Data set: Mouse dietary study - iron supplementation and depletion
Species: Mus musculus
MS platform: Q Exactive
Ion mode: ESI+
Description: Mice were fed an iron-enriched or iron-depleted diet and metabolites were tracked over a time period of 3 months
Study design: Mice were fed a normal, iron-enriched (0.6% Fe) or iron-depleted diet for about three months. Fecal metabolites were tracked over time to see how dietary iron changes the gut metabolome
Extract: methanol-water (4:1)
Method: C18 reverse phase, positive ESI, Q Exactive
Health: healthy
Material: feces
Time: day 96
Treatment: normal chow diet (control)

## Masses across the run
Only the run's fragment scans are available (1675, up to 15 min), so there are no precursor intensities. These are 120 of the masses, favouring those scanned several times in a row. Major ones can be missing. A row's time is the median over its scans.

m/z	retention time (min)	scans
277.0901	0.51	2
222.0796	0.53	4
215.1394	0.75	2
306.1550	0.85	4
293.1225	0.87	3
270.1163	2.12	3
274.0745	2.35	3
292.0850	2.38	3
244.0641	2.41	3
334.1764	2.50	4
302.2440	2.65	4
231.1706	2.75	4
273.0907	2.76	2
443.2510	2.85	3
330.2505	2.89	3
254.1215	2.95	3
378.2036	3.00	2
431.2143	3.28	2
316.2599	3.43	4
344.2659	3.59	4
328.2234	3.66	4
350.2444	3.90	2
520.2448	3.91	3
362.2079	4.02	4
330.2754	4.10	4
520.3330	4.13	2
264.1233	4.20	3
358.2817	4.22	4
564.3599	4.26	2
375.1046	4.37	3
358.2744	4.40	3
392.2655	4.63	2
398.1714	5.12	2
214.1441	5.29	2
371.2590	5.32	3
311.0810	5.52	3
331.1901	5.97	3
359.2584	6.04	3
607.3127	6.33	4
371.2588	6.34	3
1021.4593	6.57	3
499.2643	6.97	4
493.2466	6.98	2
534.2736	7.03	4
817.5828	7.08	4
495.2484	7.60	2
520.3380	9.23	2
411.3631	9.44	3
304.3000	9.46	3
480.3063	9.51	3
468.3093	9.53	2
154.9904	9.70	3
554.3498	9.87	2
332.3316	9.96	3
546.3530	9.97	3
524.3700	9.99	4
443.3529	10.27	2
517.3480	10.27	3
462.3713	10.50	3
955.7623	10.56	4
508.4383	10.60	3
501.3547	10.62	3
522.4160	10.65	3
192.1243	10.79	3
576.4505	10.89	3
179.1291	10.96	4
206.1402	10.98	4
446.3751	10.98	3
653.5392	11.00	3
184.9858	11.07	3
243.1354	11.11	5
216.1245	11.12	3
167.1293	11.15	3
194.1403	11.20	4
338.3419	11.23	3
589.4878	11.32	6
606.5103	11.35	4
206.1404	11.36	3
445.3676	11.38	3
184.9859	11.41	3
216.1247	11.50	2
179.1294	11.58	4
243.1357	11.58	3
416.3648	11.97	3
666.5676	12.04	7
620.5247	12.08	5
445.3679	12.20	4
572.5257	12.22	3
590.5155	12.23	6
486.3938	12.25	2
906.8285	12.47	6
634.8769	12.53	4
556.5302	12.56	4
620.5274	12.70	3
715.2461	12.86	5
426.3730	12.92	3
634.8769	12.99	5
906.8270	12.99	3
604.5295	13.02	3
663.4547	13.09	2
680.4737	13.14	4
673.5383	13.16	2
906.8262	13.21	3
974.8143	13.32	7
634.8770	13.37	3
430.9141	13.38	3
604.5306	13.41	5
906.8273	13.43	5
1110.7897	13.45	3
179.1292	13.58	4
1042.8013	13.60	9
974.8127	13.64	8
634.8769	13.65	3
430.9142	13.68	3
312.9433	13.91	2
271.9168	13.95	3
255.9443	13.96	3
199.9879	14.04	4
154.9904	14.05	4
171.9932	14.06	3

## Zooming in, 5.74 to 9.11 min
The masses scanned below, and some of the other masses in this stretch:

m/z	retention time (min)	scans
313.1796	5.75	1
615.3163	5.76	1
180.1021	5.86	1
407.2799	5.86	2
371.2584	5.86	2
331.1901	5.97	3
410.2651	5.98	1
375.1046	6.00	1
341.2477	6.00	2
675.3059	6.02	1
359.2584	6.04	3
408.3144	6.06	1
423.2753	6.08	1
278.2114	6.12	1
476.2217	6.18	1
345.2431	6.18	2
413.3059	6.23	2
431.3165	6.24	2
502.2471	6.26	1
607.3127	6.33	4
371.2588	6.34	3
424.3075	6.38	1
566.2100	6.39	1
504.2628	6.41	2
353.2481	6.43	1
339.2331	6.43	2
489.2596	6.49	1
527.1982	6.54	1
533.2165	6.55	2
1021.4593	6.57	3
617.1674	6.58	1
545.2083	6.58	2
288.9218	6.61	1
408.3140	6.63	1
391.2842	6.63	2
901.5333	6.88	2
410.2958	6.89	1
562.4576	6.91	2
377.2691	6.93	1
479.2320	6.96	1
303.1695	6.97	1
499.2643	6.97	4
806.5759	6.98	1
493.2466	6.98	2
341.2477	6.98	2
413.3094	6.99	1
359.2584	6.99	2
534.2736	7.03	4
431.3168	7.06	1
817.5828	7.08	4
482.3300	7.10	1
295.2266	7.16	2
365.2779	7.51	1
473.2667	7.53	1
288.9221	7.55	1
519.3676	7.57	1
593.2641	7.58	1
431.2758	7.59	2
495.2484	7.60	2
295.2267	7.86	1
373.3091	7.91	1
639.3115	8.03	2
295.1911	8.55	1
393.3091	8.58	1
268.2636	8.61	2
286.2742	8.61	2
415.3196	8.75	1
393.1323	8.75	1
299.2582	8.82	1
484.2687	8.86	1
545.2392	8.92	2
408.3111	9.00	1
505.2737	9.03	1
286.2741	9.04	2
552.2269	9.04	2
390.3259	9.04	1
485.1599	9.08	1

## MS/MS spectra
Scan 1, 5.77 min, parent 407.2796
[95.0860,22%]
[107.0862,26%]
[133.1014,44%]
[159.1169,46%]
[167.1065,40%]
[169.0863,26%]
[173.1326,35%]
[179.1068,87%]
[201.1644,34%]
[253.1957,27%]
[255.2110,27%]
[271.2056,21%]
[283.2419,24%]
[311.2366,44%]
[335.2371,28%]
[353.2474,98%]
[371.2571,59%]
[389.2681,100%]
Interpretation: Likely formula C24H38O5 ([M+H]+, ion C24H39O5+). (p = 0.98).
Fragment ions: 353.2474 = C24H33O2+ loss of 3 H2O | 335.2371 = C24H31O+ | 311.2366 = C22H31O+ | 283.2419 = C21H31+ | 271.2056 = C19H27O+ | 255.2110 = C19H27+ | 201.1644 = C15H21+ | 179.1068 = C11H15O2+ | 173.1326 = C13H17+ | 169.0863 = C9H13O3+ | 167.1065 = C10H15O2+ | 159.1169 = C12H15+ | 133.1014 = C10H13+ | 107.0862 = C8H11+ | 95.0860 = C7H11+

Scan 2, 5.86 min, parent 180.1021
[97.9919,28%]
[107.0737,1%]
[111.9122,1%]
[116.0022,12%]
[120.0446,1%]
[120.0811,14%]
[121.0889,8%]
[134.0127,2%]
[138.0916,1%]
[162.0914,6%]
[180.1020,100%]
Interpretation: Ion formula probably C10H14NO2+.

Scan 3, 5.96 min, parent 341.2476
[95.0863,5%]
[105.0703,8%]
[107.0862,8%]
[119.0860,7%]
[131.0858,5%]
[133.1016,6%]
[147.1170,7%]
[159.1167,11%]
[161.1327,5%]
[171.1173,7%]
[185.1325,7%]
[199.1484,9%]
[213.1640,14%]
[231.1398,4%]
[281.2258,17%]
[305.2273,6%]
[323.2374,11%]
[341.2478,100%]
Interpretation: Composition C23H33O2+; not identified further. (p = 1.00).
Fragment ions: 341.2478 = C23H33O2+ (precursor) | 323.2374 = C23H31O+ loss of H2O | 305.2273 = C23H29+ loss of 2 H2O | 213.1640 = C16H21+ | 199.1484 = C15H19+ | 185.1325 = C14H17+ | 171.1173 = C13H15+ | 161.1327 = C12H17+ | 159.1167 = C12H15+ | 147.1170 = C11H15+ | 133.1016 = C10H13+ | 131.0858 = C10H11+ | 119.0860 = C9H11+ | 107.0862 = C8H11+ | 105.0703 = C8H9+ | 95.0863 = C7H11+

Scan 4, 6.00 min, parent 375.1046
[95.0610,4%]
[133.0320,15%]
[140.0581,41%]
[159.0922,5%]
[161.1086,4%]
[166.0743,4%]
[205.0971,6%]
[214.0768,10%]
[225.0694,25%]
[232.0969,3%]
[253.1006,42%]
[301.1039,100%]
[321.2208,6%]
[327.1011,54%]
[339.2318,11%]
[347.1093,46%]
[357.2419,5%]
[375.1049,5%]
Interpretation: Likely formula C15H22N2O5S2 ([M+H]+, ion C15H23N2O5S2+). (p = 0.80).
Fragment ions: 375.1049 = C15H23N2O5S2+ (precursor) | 347.1093 = C14H23N2O4S2+ loss of CO | 327.1011 = C14H19N2O5S+ loss of CH4S | 301.1039 = C13H21N2O2S2+ loss of C2H2O3 | 253.1006 = C12H17N2O2S+ | 225.0694 = C10H13N2O2S+ | 214.0768 = C9H14N2O2S+• | 205.0971 = C11H13N2O2+ | 159.0922 = C10H11N2+ | 140.0581 = C6H8N2O2+• | 133.0320 = C5H9O2S+ | 95.0610 = C5H7N2+

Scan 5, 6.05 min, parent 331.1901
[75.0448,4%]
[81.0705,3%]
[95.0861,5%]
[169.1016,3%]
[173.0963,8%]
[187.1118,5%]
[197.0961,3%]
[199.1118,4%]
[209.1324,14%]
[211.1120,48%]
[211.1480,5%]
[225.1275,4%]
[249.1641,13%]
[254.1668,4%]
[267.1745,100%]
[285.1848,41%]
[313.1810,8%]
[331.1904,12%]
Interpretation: Tentatively 15-Hydroxy-7-oxodehydroabietic acid, CC(C)(O)c1ccc2c(c1)C(=O)CC1C(C)(C(=O)O)CCCC21C or a related isomer (C20H26O4, [M+H]+). (p = 0.66).
Fragment ions: 331.1904 = C20H27O4+ (precursor) | 313.1810 = C20H25O3+ loss of H2O | 285.1848 = C19H25O2+ loss of CH2O2 | 267.1745 = C19H23O+ loss of CH2O2 + H2O | 249.1641 = C19H21+ | 211.1480 = C16H19+ | 211.1120 = C15H15O+ | 209.1324 = C16H17+ | 199.1118 = C14H15O+ | 187.1118 = C13H15O+ | 173.0963 = C12H13O+ | 95.0861 = C7H11+ | 75.0448 = C3H7O2+
Chance of each structure for C20H26O4 [M+H]+: 15-Hydroxy-7-oxodehydroabietic acid, CC(C)(O)c1ccc2c(c1)C(=O)CC1C(C)(C(=O)O)CCCC21C (0.24) | C=C(CO)c1ccc2c(c1)C(O)CC1C(C)(C(=O)O)CCCC21C (0.12) | other (0.64)

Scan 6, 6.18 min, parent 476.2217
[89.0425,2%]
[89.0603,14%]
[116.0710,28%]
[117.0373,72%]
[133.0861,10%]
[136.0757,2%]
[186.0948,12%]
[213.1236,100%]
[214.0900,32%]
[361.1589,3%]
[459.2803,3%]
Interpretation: Ion formula probably C24H34N3O5S+. (p = 0.84).
Fragment ions: 214.0900 = C10H16NO2S+ | 213.1236 = C10H17N2O3+ | 186.0948 = C9H16NOS+ | 117.0373 = C5H9OS+ | 116.0710 = C5H10NO2+

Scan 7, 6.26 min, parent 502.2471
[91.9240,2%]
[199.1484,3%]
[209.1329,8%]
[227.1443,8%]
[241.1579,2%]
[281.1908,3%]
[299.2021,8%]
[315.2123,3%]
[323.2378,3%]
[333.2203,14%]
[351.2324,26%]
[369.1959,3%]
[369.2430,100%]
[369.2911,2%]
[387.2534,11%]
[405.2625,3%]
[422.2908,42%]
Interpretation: Composition C24H40NO8S+; not identified further.

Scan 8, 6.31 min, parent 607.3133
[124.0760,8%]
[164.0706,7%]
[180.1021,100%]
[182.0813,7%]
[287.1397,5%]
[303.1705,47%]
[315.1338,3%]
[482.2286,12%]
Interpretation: Likely formula C33H42N4O7 ([M+H]+, ion C33H43N4O7+). (p = 0.81).
Fragment ions: 482.2286 = C26H32N3O6+ | 303.1705 = C17H23N2O3+ | 287.1397 = C16H19N2O3+ | 182.0813 = C9H12NO3+ | 180.1021 = C10H14NO2+ | 164.0706 = C9H10NO2+ | 124.0760 = C7H10NO+

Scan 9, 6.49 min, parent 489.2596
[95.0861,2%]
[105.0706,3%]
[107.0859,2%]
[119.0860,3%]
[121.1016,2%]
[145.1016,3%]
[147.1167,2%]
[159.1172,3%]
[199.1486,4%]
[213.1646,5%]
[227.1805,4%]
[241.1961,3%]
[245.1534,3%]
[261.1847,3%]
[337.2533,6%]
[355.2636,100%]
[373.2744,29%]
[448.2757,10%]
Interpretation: Ion formula probably C24H42O8P+.

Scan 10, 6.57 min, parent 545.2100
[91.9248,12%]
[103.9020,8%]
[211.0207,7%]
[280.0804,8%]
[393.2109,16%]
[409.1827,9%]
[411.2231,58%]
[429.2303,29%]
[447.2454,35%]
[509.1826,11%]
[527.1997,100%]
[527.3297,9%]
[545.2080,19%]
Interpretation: Losses from the precursor: H2O to 527.1997. Formula candidates: C31H33N2O5S+, score 0.34; C29H32F3N2O3S+, score 0.09; C23H37N4O7S2+, score 0.09. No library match.

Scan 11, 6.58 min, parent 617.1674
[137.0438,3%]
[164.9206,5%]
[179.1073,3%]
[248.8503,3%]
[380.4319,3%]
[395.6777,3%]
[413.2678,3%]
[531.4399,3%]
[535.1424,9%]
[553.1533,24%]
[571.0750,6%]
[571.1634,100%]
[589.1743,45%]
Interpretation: Losses from the precursor: CO to 589.1743, CH2O2 to 571.1634, CH2O2 + H2O to 553.1533. Formula candidates: C21H33N2O19+, score 0.54; C33H29O12+, score 0.28; C24H34NaO17+, score 0.13. Top candidate: [M+H]+ of C21H32N2O19. If C21H33N2O19+: fragment formulas: 589.1743 C20H33N2O18+, 571.1634 C20H31N2O17+, 553.1533 C20H29N2O16+, 535.1424 C20H27N2O15+. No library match.

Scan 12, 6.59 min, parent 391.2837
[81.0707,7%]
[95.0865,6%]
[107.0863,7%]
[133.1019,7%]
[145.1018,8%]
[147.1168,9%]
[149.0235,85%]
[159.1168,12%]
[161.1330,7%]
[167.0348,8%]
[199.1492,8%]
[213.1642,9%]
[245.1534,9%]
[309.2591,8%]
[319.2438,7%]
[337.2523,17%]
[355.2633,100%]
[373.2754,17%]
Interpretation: Likely 12-Ketolithocholic acid, CC(CCC(=O)O)C1CCC2C3CCC4CC(O)CCC4(C)C3CC(=O)C12C or a close isomer (C24H38O4, [M+H]+). (p = 0.75).
Fragment ions: 373.2754 = C24H37O3+ loss of H2O | 355.2633 = C24H35O2+ loss of 2 H2O | 337.2523 = C24H33O+ loss of 3 H2O | 319.2438 = C24H31+ | 309.2591 = C23H33+ | 245.1534 = C16H21O2+ | 213.1642 = C16H21+ | 199.1492 = C15H19+ | 167.0348 = C8H7O4+ | 161.1330 = C12H17+ | 159.1168 = C12H15+ | 149.0235 = C8H5O3+ | 147.1168 = C11H15+ | 145.1018 = C11H13+ | 133.1019 = C10H13+ | 107.0863 = C8H11+ | 95.0865 = C7H11+ | 81.0707 = C6H9+
Chance of each structure for C24H38O4 [M+H]+: 12-Ketolithocholic acid, CC(CCC(=O)O)C1CCC2C3CCC4CC(O)CCC4(C)C3CC(=O)C12C (0.29) | 3beta-Hydroxy-11-oxo-5beta-cholan-24-oic Acid, CC(CCC(=O)O)C1CCC2C3CCC4CC(O)CCC4(C)C3C(=O)CC12C (0.12) | 3alpha,7beta-Dihydroxy-5beta-chol-22-en-24-oic Acid, CC(C=CC(=O)O)C1CCC2C3C(O)CC4CC(O)CCC4(C)C3CCC12C (0.06) | 7beta-Hydroxy-12-oxo-5beta-cholan-24-oic Acid, CC(CCC(=O)O)C1CCC2C3C(O)CC4CCCCC4(C)C3CC(=O)C12C (0.05) | other (0.48)

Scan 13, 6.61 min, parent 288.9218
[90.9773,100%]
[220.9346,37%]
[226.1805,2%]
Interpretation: Likely inorganic or metal-containing ion. (p = 0.65)

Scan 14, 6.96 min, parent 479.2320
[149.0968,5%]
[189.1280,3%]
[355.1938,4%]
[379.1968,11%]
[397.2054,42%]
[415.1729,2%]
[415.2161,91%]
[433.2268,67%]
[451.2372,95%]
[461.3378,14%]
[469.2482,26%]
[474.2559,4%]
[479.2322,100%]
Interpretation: Losses from the precursor: CO to 451.2372, CH2O2 to 433.2268, CH2O2 + H2O to 415.2161. Fragments with one fitting formula: 149.0968 C10H13O+. Formula candidates: C22H39O9S+, score 0.18. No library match.

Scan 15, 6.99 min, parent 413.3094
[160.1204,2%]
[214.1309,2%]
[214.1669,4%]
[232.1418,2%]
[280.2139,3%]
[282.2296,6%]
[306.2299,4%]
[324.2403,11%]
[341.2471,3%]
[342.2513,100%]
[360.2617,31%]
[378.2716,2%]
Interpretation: Ion formula probably C23H42NO5+. The selected precursor is its M+1 isotope peak.

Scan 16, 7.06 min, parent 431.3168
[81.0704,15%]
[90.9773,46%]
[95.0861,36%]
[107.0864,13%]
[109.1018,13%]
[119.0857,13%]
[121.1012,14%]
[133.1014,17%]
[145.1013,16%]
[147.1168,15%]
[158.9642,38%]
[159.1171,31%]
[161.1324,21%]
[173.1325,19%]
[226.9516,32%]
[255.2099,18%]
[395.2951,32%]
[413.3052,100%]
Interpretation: Composition C27H43O4+; not identified further. This scan alone may not settle the call. (p = 0.94).
Fragment ions: 413.3052 = C27H41O3+ loss of H2O | 395.2951 = C27H39O2+ loss of 2 H2O | 173.1325 = C13H17+ | 161.1324 = C12H17+ | 159.1171 = C12H15+ | 147.1168 = C11H15+ | 145.1013 = C11H13+ | 133.1014 = C10H13+ | 121.1012 = C9H13+ | 119.0857 = C9H11+ | 109.1018 = C8H13+ | 107.0864 = C8H11+ | 95.0861 = C7H11+ | 81.0704 = C6H9+

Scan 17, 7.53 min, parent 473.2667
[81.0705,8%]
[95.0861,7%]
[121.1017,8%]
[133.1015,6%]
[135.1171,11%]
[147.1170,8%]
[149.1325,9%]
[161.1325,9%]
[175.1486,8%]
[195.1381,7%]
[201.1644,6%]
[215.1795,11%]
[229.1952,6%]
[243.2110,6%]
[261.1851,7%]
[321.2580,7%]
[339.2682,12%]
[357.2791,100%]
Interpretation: Ion formula probably C24H42O7P+. Some main peaks are unassigned, so the spectrum may be mixed.

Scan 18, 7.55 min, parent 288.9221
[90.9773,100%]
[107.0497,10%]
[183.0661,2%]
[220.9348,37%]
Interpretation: Likely inorganic or metal-containing ion. (p = 0.65)

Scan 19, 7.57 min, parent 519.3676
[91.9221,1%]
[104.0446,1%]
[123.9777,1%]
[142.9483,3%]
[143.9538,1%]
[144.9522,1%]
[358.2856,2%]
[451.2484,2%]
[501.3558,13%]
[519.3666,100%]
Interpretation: Formula candidates: C29H52NaO6+, score 0.16. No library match.

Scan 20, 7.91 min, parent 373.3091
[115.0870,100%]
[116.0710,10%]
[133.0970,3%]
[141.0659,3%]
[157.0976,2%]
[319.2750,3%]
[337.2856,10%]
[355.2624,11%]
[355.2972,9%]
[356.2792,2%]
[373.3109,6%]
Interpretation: Fragments with one fitting formula: 116.0710 C5H10NO2+, 115.0870 C5H11N2O+. No formula scored well. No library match.

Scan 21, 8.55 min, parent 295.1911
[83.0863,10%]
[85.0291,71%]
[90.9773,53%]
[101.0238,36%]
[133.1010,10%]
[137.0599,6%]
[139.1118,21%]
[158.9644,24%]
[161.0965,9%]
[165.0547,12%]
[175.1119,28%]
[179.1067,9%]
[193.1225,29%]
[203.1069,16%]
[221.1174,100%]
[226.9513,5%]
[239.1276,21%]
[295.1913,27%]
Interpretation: Likely formula C17H26O4 ([M+H]+, ion C17H27O4+). (p = 0.85).
Fragment ions: 295.1913 = C17H27O4+ (precursor) | 239.1276 = C13H19O4+ loss of C4H8 | 221.1174 = C13H17O3+ loss of C4H10O | 193.1225 = C12H17O2+ | 179.1067 = C11H15O2+ | 175.1119 = C12H15O+ | 165.0547 = C9H9O3+ | 161.0965 = C11H13O+ | 139.1118 = C9H15O+ | 137.0599 = C8H9O2+ | 133.1010 = C10H13+ | 101.0238 = C4H5O3+ | 85.0291 = C4H5O2+ | 83.0863 = C6H11+

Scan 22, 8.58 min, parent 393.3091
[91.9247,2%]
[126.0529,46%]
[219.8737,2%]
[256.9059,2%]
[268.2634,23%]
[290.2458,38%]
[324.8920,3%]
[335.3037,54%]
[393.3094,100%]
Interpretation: Likely Myristamidopropyl betaine, CCCCCCCCCCCCCC(=O)NCCC[N+](C)(C)CC(=O)[O-] or a close isomer (C21H42N2O3, [M+Na]+). (p = 0.74).
Fragment ions: 393.3094 = C21H42N2NaO3+ (precursor) | 335.3037 = C19H40N2NaO+ loss of C2H2O2 | 290.2458 = C17H33NNaO+ | 268.2634 = C17H34NO+ | 126.0529 = C4H9NNaO2+

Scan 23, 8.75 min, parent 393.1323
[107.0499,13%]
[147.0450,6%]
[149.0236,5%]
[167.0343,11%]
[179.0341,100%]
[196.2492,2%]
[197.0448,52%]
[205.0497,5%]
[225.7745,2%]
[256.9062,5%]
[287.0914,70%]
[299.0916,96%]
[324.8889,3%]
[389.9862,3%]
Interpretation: Likely formula C23H20O6 ([M+H]+, ion C23H21O6+). (p = 1.00). Likely class: Diarylheptanoids.
Fragment ions: 299.0916 = C17H15O5+ loss of C6H6O | 287.0914 = C16H15O5+ | 205.0497 = C11H9O4+ | 197.0448 = C9H9O5+ | 179.0341 = C9H7O4+ | 167.0343 = C8H7O4+ | 149.0236 = C8H5O3+ | 147.0450 = C9H7O2+ | 107.0499 = C7H7O+
Chance of each structure for C23H20O6 [M+H]+: COc1cc(O)c(Cc2ccccc2O)c(O)c1C(=O)C=Cc1ccc(O)cc1 (0.17) | methylphelligrin A, COc1cc2c(c(O)c1Cc1ccccc1O)C(=O)CC(c1ccc(O)cc1)O2 (0.14) | Methylphelligrin B, COc1cc(O)c2c(c1Cc1ccccc1O)OC(c1ccc(O)cc1)CC2=O (0.11) | COc1cc(O)c(Cc2ccccc2O)c2c1C(=O)CC(c1ccc(O)cc1)O2 (in silico) (0.10) | other (0.48)

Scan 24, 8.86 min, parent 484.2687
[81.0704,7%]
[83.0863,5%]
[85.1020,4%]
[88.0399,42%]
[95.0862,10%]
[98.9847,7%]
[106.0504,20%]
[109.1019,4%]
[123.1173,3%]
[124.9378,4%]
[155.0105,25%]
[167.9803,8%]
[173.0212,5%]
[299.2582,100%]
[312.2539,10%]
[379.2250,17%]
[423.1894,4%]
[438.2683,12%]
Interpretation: A weak lead: LPS 15:0, C21H42NO9P, [M+H]+. (p = 0.64).
Fragment ions: 379.2250 = C18H36O6P+ | 312.2539 = C18H34NO3+ | 299.2582 = C18H35O3+ | 173.0212 = C3H10O6P+ | 155.0105 = C3H8O5P+ | 109.1019 = C8H13+ | 106.0504 = C3H8NO3+ | 98.9847 = H4O4P+ | 95.0862 = C7H11+ | 88.0399 = C3H6NO2+ | 83.0863 = C6H11+ | 81.0704 = C6H9+

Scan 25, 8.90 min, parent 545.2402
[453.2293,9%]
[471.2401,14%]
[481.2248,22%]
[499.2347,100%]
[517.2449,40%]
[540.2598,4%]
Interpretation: Losses from the precursor: CO to 517.2449, CH2O2 to 499.2347, CH2O2 + H2O to 481.2248, C2H2O3 to 471.2401. Formula candidates: C29H37O10+, score 0.50; C30H33N4O6+, score 0.17; C24H42NaO10S+, score 0.11. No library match.

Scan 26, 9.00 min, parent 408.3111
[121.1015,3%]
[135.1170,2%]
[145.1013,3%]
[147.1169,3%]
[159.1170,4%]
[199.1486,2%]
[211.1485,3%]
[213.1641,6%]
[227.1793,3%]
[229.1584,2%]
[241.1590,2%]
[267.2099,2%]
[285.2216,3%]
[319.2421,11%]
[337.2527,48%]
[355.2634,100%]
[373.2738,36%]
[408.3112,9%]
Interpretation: Likely formula C24H38O4 ([M+NH4]+, ion C24H42NO4+). (p = 0.94).
Fragment ions: 408.3112 = C24H42NO4+ (precursor) | 373.2738 = C24H37O3+ loss of H2O + NH3 | 355.2634 = C24H35O2+ loss of 2 H2O + NH3 | 337.2527 = C24H33O+ | 319.2421 = C24H31+ | 213.1641 = C16H21+
Chance of each structure for C24H38O4 [M+NH4]+: 12alpha-hydroxy-3-oxo-5beta-cholan-24-oate, CC(CCC(=O)O)C1CCC2C3CCC4CC(=O)CCC4(C)C3CC(O)C12C (0.28) | 7alpha-hydroxy-3-oxo-5beta-cholan-24-oate, CC(CCC(=O)O)C1CCC2C3C(O)CC4CC(=O)CCC4(C)C3CCC12C (0.21) | CC(CCC(=O)O)C1CCC2C3CC(=O)C4CC(O)CCC4(C)C3CCC12C (0.03) | other (0.48)

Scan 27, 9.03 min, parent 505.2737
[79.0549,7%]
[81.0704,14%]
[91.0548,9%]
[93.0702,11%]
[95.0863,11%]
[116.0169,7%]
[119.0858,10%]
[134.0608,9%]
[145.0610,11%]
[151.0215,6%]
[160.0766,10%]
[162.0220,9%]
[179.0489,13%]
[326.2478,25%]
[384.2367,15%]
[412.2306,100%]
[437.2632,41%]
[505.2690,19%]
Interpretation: Formula candidates: C27H41N2O5S+, score 0.61. If C27H41N2O5S+: assigned product ions: 412.2306 C25H34NO2S+, 384.2367 C24H34NOS+, 326.2478 C22H32NO+, 162.0220 C5H8NO3S+, 160.0766 C10H10NO+, 151.0215 C8H7OS+, 145.0610 C5H9N2O3+, 134.0608 C8H8NO+, 119.0858 C9H11+, 116.0169 C4H6NOS+, 95.0863 C7H11+, 93.0702 C7H9+, 91.0548 C7H7+, 81.0704 C6H9+, 79.0549 C6H7+. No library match.

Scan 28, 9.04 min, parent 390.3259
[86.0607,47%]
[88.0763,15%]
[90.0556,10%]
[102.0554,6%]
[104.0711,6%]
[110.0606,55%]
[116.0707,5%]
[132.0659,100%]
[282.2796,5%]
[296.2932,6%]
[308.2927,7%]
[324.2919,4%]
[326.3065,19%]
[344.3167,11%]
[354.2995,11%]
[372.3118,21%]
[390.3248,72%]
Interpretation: Fragments with one fitting formula: 132.0659 C5H10NO3+, 110.0606 C6H8NO+, 104.0711 C4H10NO2+, 102.0554 C4H8NO2+, 90.0556 C3H8NO2+, 88.0763 C4H10NO+, 86.0607 C4H8NO+. No formula scored well. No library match.

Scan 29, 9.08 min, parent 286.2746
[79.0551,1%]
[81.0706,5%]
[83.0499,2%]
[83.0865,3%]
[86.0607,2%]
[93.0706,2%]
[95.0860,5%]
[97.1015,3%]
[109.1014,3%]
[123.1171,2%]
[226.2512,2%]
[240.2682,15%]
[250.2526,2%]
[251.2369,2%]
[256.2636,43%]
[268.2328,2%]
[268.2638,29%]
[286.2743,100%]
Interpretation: Likely formula C17H35NO2 ([M+H]+, ion C17H36NO2+). (p = 0.87).
Fragment ions: 286.2743 = C17H36NO2+ (precursor) | 268.2638 = C17H34NO+ loss of H2O | 256.2636 = C16H34NO+ loss of CH2O | 251.2369 = C17H31O+ loss of H2O + NH3 | 123.1171 = C9H15+ | 109.1014 = C8H13+ | 97.1015 = C7H13+ | 95.0860 = C7H11+ | 93.0706 = C7H9+ | 86.0607 = C4H8NO+ | 83.0865 = C6H11+ | 83.0499 = C5H7O+ | 81.0706 = C6H9+
Chance of each structure for C17H35NO2 [M+H]+: 3-dehydro-15-methylhexadecasphinganine, CC(C)CCCCCCCCCCCC(=O)C(N)CO (0.16) | 2-amino-1-hydroxyheptadecan-3-one, CCCCCCCCCCCCCCC(=O)C(N)CO (0.07) | other (0.77)

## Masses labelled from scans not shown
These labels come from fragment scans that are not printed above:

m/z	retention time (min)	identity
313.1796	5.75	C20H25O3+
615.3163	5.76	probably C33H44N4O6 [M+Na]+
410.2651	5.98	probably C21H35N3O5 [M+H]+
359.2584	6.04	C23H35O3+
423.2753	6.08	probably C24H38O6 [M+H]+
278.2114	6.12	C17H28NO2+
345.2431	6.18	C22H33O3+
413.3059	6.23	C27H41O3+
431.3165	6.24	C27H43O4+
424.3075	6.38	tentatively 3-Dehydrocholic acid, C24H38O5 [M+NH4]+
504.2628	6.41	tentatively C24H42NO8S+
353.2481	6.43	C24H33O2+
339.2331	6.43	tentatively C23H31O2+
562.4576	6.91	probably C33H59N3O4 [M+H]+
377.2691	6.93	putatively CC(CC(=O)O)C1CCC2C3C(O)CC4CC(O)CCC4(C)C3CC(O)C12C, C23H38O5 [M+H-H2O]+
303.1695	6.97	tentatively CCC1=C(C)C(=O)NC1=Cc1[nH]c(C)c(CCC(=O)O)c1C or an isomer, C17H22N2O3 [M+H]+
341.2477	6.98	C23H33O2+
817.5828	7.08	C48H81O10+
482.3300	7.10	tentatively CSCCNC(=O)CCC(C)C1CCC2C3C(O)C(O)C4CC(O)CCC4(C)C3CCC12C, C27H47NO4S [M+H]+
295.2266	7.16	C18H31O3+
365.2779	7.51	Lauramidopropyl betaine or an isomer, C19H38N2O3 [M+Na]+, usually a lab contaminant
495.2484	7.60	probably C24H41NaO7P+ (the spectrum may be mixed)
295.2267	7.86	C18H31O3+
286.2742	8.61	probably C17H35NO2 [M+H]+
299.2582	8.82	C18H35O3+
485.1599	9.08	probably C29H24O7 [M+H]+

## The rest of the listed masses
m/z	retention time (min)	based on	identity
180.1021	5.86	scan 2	tentatively C10H14NO2+
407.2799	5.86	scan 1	probably C24H38O5 [M+H]+
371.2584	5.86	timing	probably [M+H-2H2O]+ of the molecule that gives 407.2799 (C24H38O5)
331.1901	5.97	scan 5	tentatively 15-Hydroxy-7-oxodehydroabietic acid or an isomer, C20H26O4 [M+H]+
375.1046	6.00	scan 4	probably C15H22N2O5S2 [M+H]+
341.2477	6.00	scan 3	C23H33O2+
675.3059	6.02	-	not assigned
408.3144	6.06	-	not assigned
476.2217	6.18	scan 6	tentatively C24H34N3O5S+
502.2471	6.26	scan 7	probably C24H40NO8S+
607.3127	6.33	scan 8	probably C33H42N4O7 [M+H]+
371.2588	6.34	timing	probably [M+H-2H2O]+ of the molecule that gives 424.3075 (tentatively 3-Dehydrocholic acid)
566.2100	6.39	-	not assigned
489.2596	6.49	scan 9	tentatively C24H42O8P+
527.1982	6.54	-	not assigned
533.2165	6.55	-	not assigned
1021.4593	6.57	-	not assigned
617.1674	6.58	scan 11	not assigned
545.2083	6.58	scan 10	not assigned
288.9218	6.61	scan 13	probably an inorganic or metal-containing ion
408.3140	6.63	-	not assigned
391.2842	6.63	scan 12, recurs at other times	likely 12-Ketolithocholic acid or an isomer, C24H38O4 [M+H]+ (perhaps background, or a peak's tail)
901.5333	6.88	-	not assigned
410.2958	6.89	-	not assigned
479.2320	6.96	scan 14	not assigned
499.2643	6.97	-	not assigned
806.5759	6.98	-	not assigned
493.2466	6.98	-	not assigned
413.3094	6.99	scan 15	perhaps an isotope peak of C23H42NO5+
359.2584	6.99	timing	probably [M+H-2H2O]+ of the molecule that gives 377.2691 (C23H38O5)
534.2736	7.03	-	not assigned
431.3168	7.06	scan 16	probably C27H43O4+
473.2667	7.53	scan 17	tentatively C24H42O7P+ (the spectrum may be mixed)
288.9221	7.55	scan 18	probably an inorganic or metal-containing ion
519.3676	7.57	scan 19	not assigned
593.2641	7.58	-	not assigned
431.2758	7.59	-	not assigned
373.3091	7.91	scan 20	not assigned
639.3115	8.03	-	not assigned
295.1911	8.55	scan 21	probably C17H26O4 [M+H]+
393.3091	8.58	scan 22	likely Myristamidopropyl betaine or an isomer, C21H42N2O3 [M+Na]+, usually a lab contaminant
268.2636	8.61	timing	probably [M+H-H2O]+ of the molecule that gives 286.2742 (C17H35NO2)
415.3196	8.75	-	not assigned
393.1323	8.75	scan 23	probably C23H20O6 [M+H]+
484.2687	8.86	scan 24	tentatively LPS 15:0, C21H42NO9P [M+H]+
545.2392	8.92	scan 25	not assigned
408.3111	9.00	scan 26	probably C24H38O4 [M+NH4]+
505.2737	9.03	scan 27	not assigned
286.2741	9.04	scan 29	probably C17H35NO2 [M+H]+
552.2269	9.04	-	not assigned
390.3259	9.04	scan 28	not assigned

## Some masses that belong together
- At 5.86 min, 2 masses probably come from one molecule, C24H38O5: 407.2799 [M+H]+ and 371.2584 [M+H-2H2O]+.
- At 6.38 min, 2 masses probably come from one molecule, tentatively 3-Dehydrocholic acid (C24H38O5): 424.3075 [M+NH4]+ and 371.2588 [M+H-2H2O]+.
- At 6.93 min, 2 masses probably come from one molecule, putatively CC(CC(=O)O)C1CCC2C3C(O)CC4CC(O)CCC4(C)C3CC(O)C12C (C23H38O5): 377.2691 [M+H-H2O]+ and 359.2584 [M+H-2H2O]+.
- At 8.61 min, 2 masses probably come from one molecule, C17H35NO2: 286.2742 [M+H]+ and 268.2636 [M+H-H2O]+.